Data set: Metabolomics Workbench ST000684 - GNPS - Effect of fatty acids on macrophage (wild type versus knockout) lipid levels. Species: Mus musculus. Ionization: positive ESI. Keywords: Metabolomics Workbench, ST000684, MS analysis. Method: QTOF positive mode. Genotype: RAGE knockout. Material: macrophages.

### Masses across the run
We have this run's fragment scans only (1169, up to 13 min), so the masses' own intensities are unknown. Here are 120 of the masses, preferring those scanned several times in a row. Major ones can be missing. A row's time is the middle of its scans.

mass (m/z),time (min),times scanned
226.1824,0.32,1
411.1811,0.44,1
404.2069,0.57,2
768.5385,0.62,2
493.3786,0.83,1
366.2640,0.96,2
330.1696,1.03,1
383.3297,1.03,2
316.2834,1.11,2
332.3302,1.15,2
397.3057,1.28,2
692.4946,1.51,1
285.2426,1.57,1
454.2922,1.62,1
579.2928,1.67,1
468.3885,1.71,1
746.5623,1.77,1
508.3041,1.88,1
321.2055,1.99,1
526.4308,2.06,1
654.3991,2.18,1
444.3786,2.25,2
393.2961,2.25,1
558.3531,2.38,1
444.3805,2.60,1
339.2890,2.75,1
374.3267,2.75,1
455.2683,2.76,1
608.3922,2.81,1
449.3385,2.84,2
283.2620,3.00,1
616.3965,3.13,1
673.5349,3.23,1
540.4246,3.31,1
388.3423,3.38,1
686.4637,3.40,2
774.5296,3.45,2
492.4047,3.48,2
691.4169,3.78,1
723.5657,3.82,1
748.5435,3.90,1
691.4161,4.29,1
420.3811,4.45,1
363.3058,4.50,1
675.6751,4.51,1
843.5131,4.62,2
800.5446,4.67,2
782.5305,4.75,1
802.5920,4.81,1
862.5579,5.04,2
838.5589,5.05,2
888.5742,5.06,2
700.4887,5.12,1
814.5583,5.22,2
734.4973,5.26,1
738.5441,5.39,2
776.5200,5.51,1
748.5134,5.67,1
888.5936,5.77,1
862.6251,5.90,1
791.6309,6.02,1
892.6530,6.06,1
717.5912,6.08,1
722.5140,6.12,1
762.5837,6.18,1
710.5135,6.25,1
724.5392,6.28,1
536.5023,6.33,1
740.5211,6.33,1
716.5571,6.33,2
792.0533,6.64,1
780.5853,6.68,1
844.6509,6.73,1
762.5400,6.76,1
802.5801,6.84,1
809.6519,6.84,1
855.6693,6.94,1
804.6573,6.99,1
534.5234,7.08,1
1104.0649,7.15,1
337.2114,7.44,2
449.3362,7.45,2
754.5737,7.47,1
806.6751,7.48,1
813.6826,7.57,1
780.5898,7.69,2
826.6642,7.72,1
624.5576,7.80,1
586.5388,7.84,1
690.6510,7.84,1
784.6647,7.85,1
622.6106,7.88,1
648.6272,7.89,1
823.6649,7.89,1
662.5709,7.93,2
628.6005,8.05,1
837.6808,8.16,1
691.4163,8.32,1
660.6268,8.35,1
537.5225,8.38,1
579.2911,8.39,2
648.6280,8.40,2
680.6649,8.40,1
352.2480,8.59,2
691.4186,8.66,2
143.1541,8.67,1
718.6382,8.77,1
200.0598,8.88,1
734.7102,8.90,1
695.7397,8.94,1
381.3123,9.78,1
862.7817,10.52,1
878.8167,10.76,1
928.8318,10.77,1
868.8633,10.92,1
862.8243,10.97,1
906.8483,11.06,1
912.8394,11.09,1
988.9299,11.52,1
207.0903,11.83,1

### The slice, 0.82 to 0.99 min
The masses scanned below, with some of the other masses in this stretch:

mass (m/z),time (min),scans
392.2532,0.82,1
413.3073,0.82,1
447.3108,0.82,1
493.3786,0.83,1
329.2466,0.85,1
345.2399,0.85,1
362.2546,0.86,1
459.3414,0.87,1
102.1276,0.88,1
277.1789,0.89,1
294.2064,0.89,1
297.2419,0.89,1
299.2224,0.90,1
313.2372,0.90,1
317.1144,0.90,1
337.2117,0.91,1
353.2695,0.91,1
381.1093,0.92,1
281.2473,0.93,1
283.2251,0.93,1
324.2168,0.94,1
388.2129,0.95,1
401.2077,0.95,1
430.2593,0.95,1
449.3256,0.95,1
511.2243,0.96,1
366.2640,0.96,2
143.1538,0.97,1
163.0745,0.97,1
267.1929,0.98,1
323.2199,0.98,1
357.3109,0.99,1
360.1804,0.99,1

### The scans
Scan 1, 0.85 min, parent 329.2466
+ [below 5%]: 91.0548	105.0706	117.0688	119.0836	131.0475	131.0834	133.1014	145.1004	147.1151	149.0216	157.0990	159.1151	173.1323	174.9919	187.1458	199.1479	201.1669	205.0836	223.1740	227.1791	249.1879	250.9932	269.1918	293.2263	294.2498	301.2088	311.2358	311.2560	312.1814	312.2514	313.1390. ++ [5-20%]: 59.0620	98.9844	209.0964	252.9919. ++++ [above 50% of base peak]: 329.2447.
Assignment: Tentative composition C22H33O2+. This scan alone may not settle the call.

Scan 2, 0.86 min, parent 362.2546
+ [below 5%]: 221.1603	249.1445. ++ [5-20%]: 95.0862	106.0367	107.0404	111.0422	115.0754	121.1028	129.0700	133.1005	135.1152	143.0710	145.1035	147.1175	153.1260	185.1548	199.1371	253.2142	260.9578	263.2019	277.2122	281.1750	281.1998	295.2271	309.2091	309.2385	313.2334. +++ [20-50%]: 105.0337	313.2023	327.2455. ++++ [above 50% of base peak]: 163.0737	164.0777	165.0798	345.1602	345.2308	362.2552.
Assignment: Small ions: 147.1175 C11H15+, 143.0710 C7H11O3+, 133.1005 C10H13+, 129.0700 C10H9+, 115.0754 C6H11O2+.

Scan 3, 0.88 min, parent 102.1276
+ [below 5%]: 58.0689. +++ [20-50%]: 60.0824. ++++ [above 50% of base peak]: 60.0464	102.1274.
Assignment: Tentative composition C6H16N+.

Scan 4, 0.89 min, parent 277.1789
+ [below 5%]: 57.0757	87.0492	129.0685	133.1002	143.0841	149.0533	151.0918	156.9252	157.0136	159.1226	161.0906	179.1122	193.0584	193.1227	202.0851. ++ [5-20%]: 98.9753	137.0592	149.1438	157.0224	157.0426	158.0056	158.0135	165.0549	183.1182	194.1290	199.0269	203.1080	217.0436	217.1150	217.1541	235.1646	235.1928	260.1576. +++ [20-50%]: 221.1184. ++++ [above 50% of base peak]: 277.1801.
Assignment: Tentative composition C17H25O3+. Another ion of the same compound would help confirm this.

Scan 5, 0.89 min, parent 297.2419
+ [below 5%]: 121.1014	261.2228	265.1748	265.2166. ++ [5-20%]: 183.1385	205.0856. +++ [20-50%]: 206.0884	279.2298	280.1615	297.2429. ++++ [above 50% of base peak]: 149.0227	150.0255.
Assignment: Tentative composition C18H33O3+. Another ion of the same compound would help confirm this. Some main peaks are unassigned, so the spectrum may be mixed.

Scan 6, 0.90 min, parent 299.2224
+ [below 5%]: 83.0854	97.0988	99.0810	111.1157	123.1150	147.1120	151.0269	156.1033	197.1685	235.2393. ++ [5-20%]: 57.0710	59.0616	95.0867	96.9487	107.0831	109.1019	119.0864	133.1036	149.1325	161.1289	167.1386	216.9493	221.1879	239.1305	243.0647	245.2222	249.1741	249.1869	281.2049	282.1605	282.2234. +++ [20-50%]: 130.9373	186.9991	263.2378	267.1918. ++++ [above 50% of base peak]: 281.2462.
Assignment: Small ions: 149.1325 C11H17+, 109.1019 C8H13+.

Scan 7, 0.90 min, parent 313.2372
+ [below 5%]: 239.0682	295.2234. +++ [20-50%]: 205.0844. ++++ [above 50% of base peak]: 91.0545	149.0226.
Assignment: Tentative composition C18H33O4+. Another ion of the same compound would help confirm this.

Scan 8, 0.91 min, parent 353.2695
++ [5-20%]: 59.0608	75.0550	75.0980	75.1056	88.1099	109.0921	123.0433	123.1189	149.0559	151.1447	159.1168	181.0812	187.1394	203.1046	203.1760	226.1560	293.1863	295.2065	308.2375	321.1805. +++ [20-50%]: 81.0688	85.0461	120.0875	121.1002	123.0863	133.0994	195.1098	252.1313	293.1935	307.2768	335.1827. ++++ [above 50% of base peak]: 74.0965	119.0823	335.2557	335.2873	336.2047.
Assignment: Small ions: 121.1002 C9H13+, 75.0550 C2H7N2O+, 74.0965 C4H12N+, 59.0608 C2H7N2+.

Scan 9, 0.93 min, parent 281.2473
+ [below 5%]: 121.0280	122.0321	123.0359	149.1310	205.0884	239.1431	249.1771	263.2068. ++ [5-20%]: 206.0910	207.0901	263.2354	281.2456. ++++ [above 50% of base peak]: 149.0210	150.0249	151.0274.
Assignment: Tentative composition C18H33O2+. The call may need more than this one scan. Some main peaks are unassigned, so the spectrum may be mixed.

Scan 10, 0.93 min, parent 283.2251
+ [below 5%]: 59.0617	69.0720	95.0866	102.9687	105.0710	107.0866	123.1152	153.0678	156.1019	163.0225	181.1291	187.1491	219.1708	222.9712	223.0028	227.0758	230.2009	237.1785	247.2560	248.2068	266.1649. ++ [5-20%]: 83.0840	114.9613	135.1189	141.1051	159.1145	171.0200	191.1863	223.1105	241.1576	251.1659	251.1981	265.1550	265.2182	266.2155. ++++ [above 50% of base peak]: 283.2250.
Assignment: Tentative composition C17H31O3+. This scan alone may not settle the call.

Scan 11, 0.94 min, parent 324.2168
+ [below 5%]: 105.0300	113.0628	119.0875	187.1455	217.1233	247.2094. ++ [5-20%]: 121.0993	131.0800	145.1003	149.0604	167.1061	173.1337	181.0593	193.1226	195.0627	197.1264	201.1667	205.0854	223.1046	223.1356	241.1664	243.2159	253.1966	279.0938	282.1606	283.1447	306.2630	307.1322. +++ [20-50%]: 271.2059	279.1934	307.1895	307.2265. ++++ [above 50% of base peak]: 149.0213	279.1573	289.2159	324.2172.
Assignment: Fragments: 307.1895 C18H27O4+, 279.1934 C17H27O3+, 279.1573 C16H23O4+, 193.1226 C12H17O2+, 149.0604 C9H9O2+, 145.1003 C11H13+. C18H30NO4+; most likely C18H26O4 as [M+NH4]+. No structure assigned.

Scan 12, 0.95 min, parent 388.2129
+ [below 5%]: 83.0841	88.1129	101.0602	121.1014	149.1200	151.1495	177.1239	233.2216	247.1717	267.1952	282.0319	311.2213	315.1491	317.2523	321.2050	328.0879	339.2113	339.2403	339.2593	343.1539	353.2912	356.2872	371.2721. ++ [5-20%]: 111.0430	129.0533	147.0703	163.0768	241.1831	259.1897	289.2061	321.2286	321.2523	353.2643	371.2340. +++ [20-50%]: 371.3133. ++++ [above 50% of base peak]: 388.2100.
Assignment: Neutral losses: C2H7N to 343.1539. Small ions: 121.1014 C9H13+, 101.0602 C5H9O2+, 88.1129 C5H14N+.

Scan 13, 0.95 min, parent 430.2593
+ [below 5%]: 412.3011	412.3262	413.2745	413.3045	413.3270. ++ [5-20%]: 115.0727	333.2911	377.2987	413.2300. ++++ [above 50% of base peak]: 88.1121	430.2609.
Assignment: Candidate ion formulas, none certain: C25H36NO5+, score 0.23. Small ions: 88.1121 C5H14N+.

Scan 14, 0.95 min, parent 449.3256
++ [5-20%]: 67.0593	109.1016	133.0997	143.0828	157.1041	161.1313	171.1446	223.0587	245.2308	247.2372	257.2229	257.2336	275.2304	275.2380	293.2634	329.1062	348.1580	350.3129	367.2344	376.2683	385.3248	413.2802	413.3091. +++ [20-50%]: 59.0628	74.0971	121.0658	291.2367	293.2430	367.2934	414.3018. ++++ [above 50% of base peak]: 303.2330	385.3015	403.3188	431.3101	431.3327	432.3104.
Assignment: Neutral losses: CH2O2 to 403.3188. Small ions: 161.1313 C12H17+, 109.1016 C8H13+, 74.0971 C4H12N+.

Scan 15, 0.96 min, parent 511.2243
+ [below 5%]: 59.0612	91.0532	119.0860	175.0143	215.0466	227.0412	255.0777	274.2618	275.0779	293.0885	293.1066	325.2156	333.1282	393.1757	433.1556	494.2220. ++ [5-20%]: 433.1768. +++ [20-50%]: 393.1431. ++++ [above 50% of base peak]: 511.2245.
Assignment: Neutral losses: C6H6 to 433.1768. Small ions: 119.0860 C9H11+.

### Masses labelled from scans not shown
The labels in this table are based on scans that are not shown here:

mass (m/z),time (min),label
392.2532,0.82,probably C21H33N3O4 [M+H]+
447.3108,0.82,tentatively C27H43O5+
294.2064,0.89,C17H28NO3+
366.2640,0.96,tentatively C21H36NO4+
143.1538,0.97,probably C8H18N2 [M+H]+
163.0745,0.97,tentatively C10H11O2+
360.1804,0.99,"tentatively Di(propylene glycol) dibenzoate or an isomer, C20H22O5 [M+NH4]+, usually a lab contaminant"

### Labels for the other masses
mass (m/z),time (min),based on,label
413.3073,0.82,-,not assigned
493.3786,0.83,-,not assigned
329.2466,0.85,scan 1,tentatively C22H33O2+
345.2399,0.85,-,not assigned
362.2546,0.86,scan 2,not assigned
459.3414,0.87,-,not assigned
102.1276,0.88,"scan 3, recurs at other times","tentatively C6H16N+ (perhaps background, or a peak's tail)"
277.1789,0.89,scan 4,tentatively C17H25O3+
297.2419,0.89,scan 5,tentatively C18H33O3+ (the spectrum may be mixed)
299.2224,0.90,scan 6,not assigned
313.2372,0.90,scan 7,tentatively C18H33O4+
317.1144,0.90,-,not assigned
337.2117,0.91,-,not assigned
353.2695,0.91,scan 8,not assigned
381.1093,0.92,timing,"probably [M+K]+ of the molecule that gives 360.1804 (tentatively Di(propylene glycol) dibenzoate or an isomer), usually a lab contaminant"
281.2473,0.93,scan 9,tentatively C18H33O2+ (the spectrum may be mixed)
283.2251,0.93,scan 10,tentatively C17H31O3+
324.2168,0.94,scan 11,probably C18H26O4 [M+NH4]+
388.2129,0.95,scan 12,not assigned
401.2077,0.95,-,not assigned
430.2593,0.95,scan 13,not assigned
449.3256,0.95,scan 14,not assigned
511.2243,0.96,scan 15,not assigned
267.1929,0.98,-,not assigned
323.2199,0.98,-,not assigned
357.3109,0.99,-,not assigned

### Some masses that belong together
- At 0.99 min, 2 masses probably come from one molecule, tentatively Di(propylene glycol) dibenzoate or an isomer (C20H22O5), usually a lab contaminant: 360.1804 [M+NH4]+ and 381.1093 [M+K]+.